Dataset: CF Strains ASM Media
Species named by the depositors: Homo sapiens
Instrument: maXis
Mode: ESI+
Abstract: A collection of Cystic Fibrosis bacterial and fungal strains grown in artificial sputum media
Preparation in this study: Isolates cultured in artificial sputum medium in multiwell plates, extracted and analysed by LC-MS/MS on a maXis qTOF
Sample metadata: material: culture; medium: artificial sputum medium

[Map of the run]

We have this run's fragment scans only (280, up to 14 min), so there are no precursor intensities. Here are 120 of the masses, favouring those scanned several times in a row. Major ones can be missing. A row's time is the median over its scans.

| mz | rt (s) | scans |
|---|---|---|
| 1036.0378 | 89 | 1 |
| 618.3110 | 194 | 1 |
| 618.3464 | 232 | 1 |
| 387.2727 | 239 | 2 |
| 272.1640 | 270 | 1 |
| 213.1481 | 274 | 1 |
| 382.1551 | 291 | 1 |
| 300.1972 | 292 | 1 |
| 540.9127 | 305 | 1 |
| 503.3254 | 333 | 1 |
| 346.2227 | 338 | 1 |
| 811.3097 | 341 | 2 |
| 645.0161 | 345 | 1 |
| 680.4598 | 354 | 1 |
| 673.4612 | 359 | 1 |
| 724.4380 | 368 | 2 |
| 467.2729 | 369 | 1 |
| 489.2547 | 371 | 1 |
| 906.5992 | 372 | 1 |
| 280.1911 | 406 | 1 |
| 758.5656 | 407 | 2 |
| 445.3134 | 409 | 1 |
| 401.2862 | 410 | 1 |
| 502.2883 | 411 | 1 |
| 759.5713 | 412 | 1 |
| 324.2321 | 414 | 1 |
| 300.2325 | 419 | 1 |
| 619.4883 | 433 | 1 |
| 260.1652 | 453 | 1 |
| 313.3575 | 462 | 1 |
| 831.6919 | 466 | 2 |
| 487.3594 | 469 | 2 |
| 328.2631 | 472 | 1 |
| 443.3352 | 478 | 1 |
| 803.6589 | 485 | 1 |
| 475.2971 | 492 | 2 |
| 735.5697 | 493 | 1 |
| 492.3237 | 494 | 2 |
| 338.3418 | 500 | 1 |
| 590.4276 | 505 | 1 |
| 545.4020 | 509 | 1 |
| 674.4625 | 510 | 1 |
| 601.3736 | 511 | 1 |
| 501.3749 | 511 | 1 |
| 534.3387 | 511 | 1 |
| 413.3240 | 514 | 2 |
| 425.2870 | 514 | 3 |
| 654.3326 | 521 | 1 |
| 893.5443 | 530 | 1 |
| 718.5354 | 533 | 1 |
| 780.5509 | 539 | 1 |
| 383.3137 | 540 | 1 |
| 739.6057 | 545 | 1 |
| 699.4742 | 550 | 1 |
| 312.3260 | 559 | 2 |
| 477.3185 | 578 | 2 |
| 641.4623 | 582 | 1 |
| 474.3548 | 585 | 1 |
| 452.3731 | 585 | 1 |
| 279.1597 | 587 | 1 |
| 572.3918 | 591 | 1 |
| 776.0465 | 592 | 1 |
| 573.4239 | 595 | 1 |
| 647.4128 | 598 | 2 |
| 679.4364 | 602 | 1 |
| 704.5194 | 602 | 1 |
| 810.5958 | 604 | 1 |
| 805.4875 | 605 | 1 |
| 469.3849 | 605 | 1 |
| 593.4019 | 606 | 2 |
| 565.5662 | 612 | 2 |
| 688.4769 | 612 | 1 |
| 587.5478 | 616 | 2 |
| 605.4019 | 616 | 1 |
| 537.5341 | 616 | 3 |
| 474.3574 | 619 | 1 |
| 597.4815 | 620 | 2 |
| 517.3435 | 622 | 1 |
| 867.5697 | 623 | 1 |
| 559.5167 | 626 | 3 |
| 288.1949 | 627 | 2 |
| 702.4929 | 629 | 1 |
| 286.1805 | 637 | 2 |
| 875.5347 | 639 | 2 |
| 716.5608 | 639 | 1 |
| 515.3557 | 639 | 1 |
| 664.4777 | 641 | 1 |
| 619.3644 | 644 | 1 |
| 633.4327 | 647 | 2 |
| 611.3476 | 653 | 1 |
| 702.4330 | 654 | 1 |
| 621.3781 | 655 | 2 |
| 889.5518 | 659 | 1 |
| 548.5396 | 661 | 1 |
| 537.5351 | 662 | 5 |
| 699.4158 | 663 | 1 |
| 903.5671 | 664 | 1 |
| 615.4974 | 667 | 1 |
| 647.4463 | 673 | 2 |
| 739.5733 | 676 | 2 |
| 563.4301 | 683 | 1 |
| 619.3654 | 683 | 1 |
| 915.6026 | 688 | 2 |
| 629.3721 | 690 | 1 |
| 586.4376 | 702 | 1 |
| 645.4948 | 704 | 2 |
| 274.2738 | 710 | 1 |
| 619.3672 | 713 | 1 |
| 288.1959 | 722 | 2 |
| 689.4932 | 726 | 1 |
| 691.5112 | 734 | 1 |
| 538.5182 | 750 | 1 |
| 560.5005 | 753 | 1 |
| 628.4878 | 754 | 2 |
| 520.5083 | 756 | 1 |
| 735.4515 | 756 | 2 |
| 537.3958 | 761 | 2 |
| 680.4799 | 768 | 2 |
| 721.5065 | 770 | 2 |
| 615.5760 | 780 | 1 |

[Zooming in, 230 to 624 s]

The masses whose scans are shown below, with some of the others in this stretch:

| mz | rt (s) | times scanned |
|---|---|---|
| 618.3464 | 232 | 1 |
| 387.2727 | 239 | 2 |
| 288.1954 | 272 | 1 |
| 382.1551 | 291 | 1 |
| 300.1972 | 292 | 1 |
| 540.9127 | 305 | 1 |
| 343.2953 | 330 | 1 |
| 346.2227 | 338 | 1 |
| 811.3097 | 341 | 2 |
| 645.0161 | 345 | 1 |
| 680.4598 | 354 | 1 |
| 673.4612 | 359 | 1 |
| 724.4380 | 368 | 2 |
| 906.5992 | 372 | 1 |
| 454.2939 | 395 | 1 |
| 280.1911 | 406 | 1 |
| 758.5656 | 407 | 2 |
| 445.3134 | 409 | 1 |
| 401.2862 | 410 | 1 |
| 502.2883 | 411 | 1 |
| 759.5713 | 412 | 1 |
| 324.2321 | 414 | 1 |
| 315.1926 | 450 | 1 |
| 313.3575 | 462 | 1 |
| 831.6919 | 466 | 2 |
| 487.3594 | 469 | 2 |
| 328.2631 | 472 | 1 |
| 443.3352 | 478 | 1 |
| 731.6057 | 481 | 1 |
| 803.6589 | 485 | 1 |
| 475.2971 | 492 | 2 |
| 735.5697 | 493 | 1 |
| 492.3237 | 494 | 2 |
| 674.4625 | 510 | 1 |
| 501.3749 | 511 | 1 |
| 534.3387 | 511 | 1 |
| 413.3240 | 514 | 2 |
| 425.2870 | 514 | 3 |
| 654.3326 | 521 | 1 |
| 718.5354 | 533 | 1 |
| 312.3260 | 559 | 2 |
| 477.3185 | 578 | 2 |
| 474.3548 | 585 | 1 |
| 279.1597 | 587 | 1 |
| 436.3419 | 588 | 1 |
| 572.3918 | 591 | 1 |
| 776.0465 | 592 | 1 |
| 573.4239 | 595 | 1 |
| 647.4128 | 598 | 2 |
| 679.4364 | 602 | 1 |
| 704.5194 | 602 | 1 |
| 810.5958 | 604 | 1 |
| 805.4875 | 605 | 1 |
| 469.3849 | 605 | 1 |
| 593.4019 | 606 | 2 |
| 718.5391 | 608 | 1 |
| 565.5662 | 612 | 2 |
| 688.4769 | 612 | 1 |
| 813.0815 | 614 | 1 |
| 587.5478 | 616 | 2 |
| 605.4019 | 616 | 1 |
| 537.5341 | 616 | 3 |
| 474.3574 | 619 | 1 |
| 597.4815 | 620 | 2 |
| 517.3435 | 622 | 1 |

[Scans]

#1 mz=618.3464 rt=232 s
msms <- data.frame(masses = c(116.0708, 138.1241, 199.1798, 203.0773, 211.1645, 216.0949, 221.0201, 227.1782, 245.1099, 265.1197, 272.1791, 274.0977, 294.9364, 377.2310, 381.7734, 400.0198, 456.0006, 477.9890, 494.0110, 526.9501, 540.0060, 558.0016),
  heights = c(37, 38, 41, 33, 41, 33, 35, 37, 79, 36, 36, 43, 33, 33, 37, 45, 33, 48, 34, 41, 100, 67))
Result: Tentative composition C26H48N7O10+. This spectrum alone may not be enough to confirm it. Some main peaks are unassigned, so the spectrum may be mixed.

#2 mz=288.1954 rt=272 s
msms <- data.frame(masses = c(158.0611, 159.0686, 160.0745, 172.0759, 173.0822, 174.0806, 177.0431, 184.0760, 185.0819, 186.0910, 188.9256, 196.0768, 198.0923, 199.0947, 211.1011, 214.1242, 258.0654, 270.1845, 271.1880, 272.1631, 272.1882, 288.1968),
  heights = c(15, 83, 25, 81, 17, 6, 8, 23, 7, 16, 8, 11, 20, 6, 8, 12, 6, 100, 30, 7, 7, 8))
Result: Ion formula C18H26NO2+; adduct and structure open. Class: Quinolines and derivatives.
Peak assignments:
- 158.0611 = C10H8NO+
- 172.0759 = C11H10NO+
- 186.0910 = C12H12NO+
- 214.1242 = C14H16NO+
- 270.1845 = C18H24NO+
- 272.1631 = C17H22NO2+
- 288.1968 = precursor

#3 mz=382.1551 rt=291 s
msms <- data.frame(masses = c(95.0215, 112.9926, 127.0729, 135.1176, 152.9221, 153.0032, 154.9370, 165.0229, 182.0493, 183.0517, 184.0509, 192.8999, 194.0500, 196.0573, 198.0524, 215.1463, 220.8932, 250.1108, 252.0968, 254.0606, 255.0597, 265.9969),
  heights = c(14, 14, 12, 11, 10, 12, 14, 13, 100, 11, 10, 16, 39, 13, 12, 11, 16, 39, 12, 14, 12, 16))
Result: Likely formula C16H23N5O4S ([M+H]+, ion C16H24N5O4S+). Class: Purine nucleosides.
Structure candidates for C16H23N5O4S [M+H]+, most likely first:
- CSc1nc(NCC=C(C)C)c2ncn(C3OC(CO)C(O)C3O)c2n1, p=0.45
- C=C(C)CCNc1nc(SC)nc2c1ncn2C1OC(CO)C(O)C1O, p=0.08
- CSc1nc2c(NCC=C(C)C)ncnc2n1C1OC(CO)C(O)C1O, p=0.04
- none of these, p=0.43
Peak assignments:
- 135.1176 = C10H15+
- 153.0032 = C4HN4O3+
- 194.0500 = C7H8N5S+
- 198.0524 = C7H8N3O4+
- 252.0968 = C11H14N3O4+
- 254.0606 = C10H12N3O3S+
- 255.0597 = C14H11N2OS+

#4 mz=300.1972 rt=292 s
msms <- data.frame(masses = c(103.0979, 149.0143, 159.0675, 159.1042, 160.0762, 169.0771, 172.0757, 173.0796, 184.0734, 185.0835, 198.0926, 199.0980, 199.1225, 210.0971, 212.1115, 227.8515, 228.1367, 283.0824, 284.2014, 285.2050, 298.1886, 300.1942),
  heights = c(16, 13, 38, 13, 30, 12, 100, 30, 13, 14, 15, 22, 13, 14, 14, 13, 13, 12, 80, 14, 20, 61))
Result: Ion formula C19H26NO2+; adduct and structure open.

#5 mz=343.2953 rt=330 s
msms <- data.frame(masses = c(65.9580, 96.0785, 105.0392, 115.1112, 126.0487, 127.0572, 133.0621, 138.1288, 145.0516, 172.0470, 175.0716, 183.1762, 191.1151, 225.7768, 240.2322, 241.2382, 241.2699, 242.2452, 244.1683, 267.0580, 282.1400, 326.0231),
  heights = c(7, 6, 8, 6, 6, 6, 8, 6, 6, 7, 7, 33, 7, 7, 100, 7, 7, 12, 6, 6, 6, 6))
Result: Ion formula C19H39N2O3+; adduct and structure open. Class: Carboxylic acids and derivatives.
Peak assignments:
- 115.1112 = C7H15O+
- 133.0621 = C4H9N2O3+
- 138.1288 = C9H16N+
- 240.2322 = C15H30NO+

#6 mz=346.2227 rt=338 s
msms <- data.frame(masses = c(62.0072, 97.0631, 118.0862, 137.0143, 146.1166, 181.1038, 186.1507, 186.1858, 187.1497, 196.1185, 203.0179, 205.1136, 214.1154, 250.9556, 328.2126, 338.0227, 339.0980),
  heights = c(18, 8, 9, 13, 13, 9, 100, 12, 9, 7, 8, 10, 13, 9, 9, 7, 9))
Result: Tentative composition C17H32NO6+. Some main peaks are unassigned, so the spectrum may be mixed.

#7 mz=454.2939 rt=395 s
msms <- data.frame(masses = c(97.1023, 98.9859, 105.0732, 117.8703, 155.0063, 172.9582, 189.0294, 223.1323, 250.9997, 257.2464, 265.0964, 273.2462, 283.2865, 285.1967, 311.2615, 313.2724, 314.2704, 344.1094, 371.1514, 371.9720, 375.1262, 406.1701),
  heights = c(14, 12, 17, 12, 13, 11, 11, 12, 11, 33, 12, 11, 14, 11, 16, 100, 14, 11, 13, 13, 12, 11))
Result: Level 3: LPE 16:0 | C21H44NO7P | [M+H]+. Branching and the place of the chain on the backbone are not determined.
Peak assignments:
- 97.1023 = C7H13+
- 223.1323 = C13H19O3+
- 257.2464 = C16H33O2+
- 313.2724 = C19H37O3+
- 314.2704 = C18H36NO3+

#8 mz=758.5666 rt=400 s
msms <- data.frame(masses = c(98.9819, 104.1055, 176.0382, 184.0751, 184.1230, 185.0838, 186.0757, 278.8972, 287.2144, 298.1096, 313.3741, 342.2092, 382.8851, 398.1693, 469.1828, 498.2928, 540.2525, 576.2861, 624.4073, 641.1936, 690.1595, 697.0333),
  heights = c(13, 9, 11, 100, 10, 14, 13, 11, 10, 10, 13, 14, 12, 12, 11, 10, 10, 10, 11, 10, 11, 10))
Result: Level 3: PC 34:2 | C42H80NO8P | [M+H]+.
Peak assignments:
- 184.0751 = C12H10NO+
- 186.0757 = C8H12NO4+
- 342.2092 = C21H28NO3+

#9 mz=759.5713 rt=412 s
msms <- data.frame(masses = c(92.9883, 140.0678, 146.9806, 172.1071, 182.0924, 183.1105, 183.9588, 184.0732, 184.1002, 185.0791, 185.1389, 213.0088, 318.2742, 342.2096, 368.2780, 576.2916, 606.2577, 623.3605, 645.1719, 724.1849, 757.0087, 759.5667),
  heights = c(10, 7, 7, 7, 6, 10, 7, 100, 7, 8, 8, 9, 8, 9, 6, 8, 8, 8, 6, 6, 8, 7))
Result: A weak lead: PC 34:2, C42H80NO8P, [M+H]+. The selected precursor is its M+1 isotope peak.

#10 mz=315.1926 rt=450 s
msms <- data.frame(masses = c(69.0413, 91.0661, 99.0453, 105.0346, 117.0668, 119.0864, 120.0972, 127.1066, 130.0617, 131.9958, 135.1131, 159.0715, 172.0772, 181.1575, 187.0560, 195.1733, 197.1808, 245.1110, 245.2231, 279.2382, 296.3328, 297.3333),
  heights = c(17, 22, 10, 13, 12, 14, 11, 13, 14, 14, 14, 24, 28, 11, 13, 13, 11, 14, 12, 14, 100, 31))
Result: Tentative composition C18H28NaO3+. This ion alone may not settle the call. Some main peaks are unassigned, so the spectrum may be mixed.

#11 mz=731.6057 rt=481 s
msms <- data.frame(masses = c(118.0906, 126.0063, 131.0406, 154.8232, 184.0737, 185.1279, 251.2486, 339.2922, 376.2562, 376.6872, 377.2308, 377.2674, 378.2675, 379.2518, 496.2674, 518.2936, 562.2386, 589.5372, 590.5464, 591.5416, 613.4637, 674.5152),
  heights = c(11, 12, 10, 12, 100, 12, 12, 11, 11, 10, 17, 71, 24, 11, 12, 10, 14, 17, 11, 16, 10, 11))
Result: Level 3: SM 36:1;O2 | C41H83N2O6P | [M+H]+.
Peak assignments:
- 184.0737 = C5H15NO4P+
- 185.1279 = C9H17N2O2+
- 251.2486 = C16H31N2+
- 591.5416 = C37H71N2O3+

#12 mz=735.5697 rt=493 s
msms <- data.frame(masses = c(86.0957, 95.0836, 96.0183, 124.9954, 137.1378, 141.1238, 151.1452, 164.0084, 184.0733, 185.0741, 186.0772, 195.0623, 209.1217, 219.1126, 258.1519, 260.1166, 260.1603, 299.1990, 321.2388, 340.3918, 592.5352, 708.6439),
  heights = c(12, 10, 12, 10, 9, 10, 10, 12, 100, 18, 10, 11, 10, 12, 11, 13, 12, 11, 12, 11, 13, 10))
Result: Fragments with one fitting formula: 96.0183 C3H2N3O+, 86.0957 C5H12N+.

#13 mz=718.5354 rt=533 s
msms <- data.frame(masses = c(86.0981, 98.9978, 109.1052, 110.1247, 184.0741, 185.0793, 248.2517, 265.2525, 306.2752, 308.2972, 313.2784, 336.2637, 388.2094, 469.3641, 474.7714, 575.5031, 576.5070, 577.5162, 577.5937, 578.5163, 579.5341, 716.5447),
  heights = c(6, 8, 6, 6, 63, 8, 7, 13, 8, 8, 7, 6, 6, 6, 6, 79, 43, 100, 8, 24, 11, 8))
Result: Ion formula C39H77NO8P+; adduct and structure open. Class: Glycerophospholipids.
Peak assignments:
- 184.0741 = C5H15NO4P+
- 265.2525 = C18H33O+
- 308.2972 = C20H38NO+
- 336.2637 = C17H39NO3P+
- 469.3641 = C24H54O6P+
- 575.5031 = C37H67O4+
- 576.5070 = C33H71NO4P+
- 577.5162 = C37H69O4+
- 578.5163 = C36H68NO4+
- 579.5341 = C37H71O4+

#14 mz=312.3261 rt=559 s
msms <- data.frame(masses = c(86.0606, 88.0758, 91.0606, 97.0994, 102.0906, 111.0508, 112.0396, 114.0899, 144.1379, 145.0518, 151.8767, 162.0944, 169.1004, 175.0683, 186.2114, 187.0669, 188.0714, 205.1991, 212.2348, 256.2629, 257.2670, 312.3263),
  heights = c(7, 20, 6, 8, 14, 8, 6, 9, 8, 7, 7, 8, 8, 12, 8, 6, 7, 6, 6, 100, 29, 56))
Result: Likely formula C20H41NO ([M+H]+, ion C20H42NO+).
Structure candidates for C20H41NO [M+H]+, most likely first:
- N-butylhexadecanamide, CCCCCCCCCCCCCCCC(=O)NCCCC, p=0.15
- N-decyldecanamide, CCCCCCCCCCNC(=O)CCCCCCCCC, p=0.05
- none of these, p=0.80
Peak assignments:
- 86.0606 = C4H8NO+
- 88.0758 = C4H10NO+
- 102.0906 = C5H12NO+
- 144.1379 = C8H18NO+
- 256.2629 = C16H34NO+
- 312.3263 = precursor

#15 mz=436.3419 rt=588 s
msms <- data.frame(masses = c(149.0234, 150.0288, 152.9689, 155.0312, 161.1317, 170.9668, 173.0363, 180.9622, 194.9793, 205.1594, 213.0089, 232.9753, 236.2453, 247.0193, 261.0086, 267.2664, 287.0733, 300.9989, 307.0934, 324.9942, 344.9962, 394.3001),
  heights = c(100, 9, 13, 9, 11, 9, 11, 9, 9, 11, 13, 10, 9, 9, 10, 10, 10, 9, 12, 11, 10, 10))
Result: Ion formula C26H46NO4+; adduct and structure open. Class: Benzene and substituted derivatives.
Structure candidates for C26H42O4 [M+NH4]+, most likely first:
- Diisononyl phthalate, CC(C)CCCCCCOC(=O)c1ccccc1C(=O)OCCCCCCC(C)C, p=0.24
- Octyl decyl phthalate, CCCCCCCCCCOC(=O)c1ccccc1C(=O)OCCCCCCCC, p=0.08
- Dinonyl phthalate, CCCCCCCCCOC(=O)c1ccccc1C(=O)OCCCCCCCCC, p=0.08
- 2-(16-methylheptadecan-7-yloxycarbonyl)benzoic acid, CCCCCCC(CCCCCCCCC(C)C)OC(=O)c1ccccc1C(=O)O, p=0.04
- none of these, p=0.56
Peak assignments:
- 149.0234 = C8H5O3+
- 161.1317 = C12H17+
- 205.1594 = C14H21O+
- 267.2664 = C18H35O+

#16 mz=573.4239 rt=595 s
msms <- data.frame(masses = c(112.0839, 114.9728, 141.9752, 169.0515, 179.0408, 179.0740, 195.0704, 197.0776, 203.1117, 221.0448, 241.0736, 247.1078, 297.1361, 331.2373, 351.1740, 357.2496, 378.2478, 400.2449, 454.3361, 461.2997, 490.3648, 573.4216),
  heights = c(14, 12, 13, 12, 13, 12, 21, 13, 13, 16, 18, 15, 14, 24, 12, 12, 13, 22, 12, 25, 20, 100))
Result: Tentative composition C32H58N2NaO5+. This ion alone may not settle the call.
Peak assignments:
- 141.9752 = C2HNNaO5+
- 197.0776 = C8H14NaO4+
- 221.0448 = C11H9O5+
- 357.2496 = C20H34N2NaO2+
- 400.2449 = C22H35NNaO4+
- 461.2997 = C24H42N2NaO5+
- 573.4216 = precursor

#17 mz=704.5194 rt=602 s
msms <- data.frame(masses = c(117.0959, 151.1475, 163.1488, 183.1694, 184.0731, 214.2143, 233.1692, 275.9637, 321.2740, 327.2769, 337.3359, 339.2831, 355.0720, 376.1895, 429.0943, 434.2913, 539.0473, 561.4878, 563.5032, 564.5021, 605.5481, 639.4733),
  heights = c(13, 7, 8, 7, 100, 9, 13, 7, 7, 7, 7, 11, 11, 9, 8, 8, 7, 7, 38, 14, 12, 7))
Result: Tentative composition C38H75NO8P+.
Peak assignments:
- 151.1475 = C11H19+
- 163.1488 = C12H19+
- 184.0731 = C5H15NO4P+
- 561.4878 = C36H65O4+
- 563.5032 = C36H67O4+
- 564.5021 = C35H66NO4+
- 639.4733 = C37H68O6P+

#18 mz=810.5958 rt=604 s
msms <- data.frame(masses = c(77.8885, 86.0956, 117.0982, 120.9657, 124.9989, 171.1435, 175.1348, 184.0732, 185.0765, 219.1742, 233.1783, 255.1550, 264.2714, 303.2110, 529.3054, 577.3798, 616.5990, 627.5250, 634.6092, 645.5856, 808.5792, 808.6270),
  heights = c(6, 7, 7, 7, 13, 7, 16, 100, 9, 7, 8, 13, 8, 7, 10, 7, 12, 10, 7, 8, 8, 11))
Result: Likely the lipid PC 38:4 (C46H84NO8P, [M+H]+).
Peak assignments:
- 86.0956 = C5H12N+
- 124.9989 = C2H6O4P+
- 184.0732 = C5H15NO4P+
- 219.1742 = C15H23O+
- 645.5856 = C42H77O4+

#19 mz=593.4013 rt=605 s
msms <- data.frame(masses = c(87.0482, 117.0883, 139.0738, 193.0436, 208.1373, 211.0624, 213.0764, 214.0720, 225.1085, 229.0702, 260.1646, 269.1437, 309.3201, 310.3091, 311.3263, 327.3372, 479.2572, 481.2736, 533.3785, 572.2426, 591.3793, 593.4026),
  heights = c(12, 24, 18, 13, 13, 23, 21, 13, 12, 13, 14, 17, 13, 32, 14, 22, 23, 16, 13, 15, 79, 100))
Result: Ion formula C32H58NaO8+; adduct and structure open. This scan alone may not settle the call. Some main peaks are unassigned, so the spectrum may be mixed.

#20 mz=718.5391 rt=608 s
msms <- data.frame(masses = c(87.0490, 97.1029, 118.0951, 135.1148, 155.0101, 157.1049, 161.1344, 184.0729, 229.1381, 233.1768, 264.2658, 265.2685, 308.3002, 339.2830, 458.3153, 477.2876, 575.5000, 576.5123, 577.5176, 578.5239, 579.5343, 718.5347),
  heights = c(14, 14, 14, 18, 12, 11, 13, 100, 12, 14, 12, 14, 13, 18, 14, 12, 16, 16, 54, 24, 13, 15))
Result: Ion formula C39H77NO8P+; adduct and structure open. Class: Glycerophospholipids.
Peak assignments:
- 155.0101 = C3H8O5P+
- 184.0729 = C5H15NO4P+
- 576.5123 = C33H71NO4P+
- 577.5176 = C37H69O4+
- 579.5343 = C37H71O4+
- 718.5347 = precursor

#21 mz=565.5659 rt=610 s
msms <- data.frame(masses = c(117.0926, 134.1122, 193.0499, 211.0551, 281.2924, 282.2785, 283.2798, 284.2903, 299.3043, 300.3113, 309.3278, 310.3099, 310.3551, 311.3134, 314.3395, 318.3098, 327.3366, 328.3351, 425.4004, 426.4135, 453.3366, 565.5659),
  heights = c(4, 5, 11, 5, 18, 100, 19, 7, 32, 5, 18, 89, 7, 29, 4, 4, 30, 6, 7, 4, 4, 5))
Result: [M+H]+ of C36H72N2O2; probably N-[2-(hexadecanoylamino)ethyl]octadecanamide, CCCCCCCCCCCCCCCCCC(=O)NCCNC(=O)CCCCCCCCCCCCCCC or a near isomer.
Peak assignments:
- 282.2785 = C18H36NO+
- 299.3043 = C18H39N2O+
- 309.3278 = C20H41N2+
- 310.3099 = C20H40NO+
- 314.3395 = C20H44NO+
- 327.3366 = C20H43N2O+

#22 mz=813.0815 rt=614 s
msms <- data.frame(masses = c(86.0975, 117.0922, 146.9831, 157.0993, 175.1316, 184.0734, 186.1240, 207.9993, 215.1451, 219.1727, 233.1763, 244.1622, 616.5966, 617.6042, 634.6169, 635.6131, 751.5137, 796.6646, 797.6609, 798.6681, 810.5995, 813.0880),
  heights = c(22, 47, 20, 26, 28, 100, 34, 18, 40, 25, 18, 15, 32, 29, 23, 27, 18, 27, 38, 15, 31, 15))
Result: Fragments with one fitting formula: 117.0922 C6H13O2+, 86.0975 C5H12N+.

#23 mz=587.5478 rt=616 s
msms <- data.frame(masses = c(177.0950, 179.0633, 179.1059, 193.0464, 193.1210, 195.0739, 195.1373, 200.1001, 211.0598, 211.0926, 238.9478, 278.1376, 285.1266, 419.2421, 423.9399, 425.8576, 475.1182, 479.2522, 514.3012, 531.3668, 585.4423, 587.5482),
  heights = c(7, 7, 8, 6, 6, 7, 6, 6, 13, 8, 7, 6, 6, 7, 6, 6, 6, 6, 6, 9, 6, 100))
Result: Appears at about the same time as scan 21, and the two masses fit one molecule, C36H72N2O2, as [M+H]+ there and [M+Na]+ here. That would make the ion C36H72N2NaO2+.

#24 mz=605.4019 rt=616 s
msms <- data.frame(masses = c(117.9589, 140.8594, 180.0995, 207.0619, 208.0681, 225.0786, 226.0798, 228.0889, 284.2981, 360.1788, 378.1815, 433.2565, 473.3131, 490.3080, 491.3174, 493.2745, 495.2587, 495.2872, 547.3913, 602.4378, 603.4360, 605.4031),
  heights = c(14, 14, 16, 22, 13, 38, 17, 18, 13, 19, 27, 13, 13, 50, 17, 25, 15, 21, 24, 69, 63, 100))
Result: Not annotated.

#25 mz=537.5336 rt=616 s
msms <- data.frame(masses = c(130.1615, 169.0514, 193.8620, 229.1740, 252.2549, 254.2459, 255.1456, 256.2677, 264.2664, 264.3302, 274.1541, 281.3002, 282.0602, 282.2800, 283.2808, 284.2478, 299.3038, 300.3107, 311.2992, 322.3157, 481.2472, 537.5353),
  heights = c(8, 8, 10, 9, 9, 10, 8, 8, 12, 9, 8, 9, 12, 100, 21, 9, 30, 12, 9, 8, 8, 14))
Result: Tentative composition C34H69N2O2+.
Structure candidates for C34H68N2O2 [M+H]+, most likely first:
- N-[2-(hexadecanoylamino)ethyl]hexadecanamide, CCCCCCCCCCCCCCCC(=O)NCCNC(=O)CCCCCCCCCCCCCCC, p=0.20
- 2-hexyl-N-[2-(2-hexyldecanoylamino)ethyl]decanamide, CCCCCCCCC(CCCCCC)C(=O)NCCNC(=O)C(CCCCCC)CCCCCCCC, p=0.03
- none of these, p=0.77
Peak assignments:
- 254.2459 = C16H32NO+
- 264.2664 = C18H34N+
- 282.2800 = C18H36NO+
- 299.3038 = C18H39N2O+
- 537.5353 = precursor

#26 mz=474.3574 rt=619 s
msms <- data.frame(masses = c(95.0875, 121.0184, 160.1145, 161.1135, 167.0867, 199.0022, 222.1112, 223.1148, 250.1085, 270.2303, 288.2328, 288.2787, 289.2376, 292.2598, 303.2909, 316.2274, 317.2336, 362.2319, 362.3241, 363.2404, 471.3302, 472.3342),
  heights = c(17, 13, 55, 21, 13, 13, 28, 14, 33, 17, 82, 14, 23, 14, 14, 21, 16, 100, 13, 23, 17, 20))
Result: Tentative composition C29H48NO4+.

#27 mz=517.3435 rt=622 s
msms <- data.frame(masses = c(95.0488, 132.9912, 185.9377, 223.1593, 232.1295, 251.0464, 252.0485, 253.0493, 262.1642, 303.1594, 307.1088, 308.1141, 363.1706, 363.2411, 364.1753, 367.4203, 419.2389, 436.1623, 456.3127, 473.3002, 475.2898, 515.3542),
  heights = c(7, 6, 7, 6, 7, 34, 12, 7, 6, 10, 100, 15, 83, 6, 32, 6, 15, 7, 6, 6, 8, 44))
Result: Likely formula C31H49O4P ([M+H]+, ion C31H50O4P+). Class: Organic phosphoric acids and derivatives.
Structure candidates for C31H49O4P [M+H]+, most likely first:
- CC(C)OP(=O)(Oc1ccc(C(C)(C)C)cc1C(C)(C)C)Oc1ccc(C(C)(C)C)cc1C(C)(C)C (in silico), p=0.14
- CCCOP(=O)(Oc1ccc(C(C)(C)C)cc1C(C)(C)C)Oc1ccc(C(C)(C)C)cc1C(C)(C)C (in silico), p=0.06
- none of these, p=0.80
Peak assignments:
- 95.0488 = C6H7O+
- 251.0464 = C12H12O4P+
- 307.1088 = C16H20O4P+
- 363.1706 = C20H28O4P+

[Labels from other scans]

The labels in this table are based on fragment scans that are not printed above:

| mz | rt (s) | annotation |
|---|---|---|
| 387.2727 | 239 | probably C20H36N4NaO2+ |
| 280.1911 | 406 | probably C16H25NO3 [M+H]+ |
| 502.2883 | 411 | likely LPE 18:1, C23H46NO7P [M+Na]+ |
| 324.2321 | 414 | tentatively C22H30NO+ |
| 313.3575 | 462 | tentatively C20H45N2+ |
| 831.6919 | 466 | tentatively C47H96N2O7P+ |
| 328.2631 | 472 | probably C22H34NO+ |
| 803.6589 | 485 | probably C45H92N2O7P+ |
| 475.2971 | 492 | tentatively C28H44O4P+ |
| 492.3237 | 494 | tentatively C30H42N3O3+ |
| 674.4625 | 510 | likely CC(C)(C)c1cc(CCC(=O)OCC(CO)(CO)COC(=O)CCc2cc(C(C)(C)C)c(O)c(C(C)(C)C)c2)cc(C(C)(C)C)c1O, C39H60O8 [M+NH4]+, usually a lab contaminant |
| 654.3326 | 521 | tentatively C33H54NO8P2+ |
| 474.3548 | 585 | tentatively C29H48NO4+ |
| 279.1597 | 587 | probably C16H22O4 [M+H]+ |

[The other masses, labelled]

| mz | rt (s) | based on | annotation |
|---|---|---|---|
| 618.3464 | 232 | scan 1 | tentatively C26H48N7O10+ (the spectrum may be mixed) |
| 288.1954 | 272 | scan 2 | C18H26NO2+ |
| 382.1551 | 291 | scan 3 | probably C16H23N5O4S [M+H]+ |
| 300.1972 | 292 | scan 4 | probably C19H26NO2+ |
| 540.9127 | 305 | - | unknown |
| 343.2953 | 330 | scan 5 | C19H39N2O3+ |
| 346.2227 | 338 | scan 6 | tentatively C17H32NO6+ (the spectrum may be mixed) |
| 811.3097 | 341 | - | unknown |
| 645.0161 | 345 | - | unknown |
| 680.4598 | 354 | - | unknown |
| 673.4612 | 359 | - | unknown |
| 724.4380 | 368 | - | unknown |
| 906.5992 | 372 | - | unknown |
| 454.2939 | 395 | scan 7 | LPE 16:0, C21H44NO7P [M+H]+ |
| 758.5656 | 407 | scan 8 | PC 34:2, C42H80NO8P [M+H]+ |
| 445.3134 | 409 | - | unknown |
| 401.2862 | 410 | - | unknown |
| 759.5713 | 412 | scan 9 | perhaps an isotope peak of C42H81NO8P+ |
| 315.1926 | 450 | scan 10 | tentatively C18H28NaO3+ (the spectrum may be mixed) |
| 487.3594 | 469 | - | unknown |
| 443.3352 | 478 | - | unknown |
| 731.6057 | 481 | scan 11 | SM 36:1;O2, C41H83N2O6P [M+H]+ |
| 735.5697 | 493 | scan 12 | unknown |
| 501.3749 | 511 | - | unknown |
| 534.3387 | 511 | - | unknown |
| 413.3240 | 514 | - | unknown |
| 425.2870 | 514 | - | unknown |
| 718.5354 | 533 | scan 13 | C39H77NO8P+ |
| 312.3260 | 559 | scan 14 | probably C20H41NO [M+H]+ |
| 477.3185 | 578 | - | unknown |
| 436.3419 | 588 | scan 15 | C26H46NO4+ |
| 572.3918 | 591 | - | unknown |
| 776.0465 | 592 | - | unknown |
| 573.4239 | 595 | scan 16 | tentatively C32H58N2NaO5+ |
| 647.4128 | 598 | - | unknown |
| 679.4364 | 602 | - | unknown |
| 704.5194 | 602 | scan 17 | tentatively C38H75NO8P+ |
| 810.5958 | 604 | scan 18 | likely PC 38:4, C46H84NO8P [M+H]+ |
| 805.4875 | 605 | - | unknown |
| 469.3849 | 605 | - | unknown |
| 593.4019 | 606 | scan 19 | probably C32H58NaO8+ (the spectrum may be mixed) |
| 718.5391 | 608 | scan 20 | C39H77NO8P+ |
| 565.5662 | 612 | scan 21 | likely N-[2-(hexadecanoylamino)ethyl]octadecanamide or an isomer, C36H72N2O2 [M+H]+, usually a lab contaminant |
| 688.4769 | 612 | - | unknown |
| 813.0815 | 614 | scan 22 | unknown |
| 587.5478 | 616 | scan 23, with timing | probably [M+Na]+ of the molecule that gives 565.5662 (likely N-[2-(hexadecanoylamino)ethyl]octadecanamide or an isomer), usually a lab contaminant |
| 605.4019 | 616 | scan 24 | unknown |
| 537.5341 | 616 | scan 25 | tentatively C34H69N2O2+ |
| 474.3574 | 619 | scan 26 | tentatively C29H48NO4+ |
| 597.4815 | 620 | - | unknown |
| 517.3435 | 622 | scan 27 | probably C31H49O4P [M+H]+ |

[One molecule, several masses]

- At 612 s, 2 masses probably come from one molecule, likely N-[2-(hexadecanoylamino)ethyl]octadecanamide or an isomer (C36H72N2O2), usually a lab contaminant: 565.5662 [M+H]+ and 587.5478 [M+Na]+.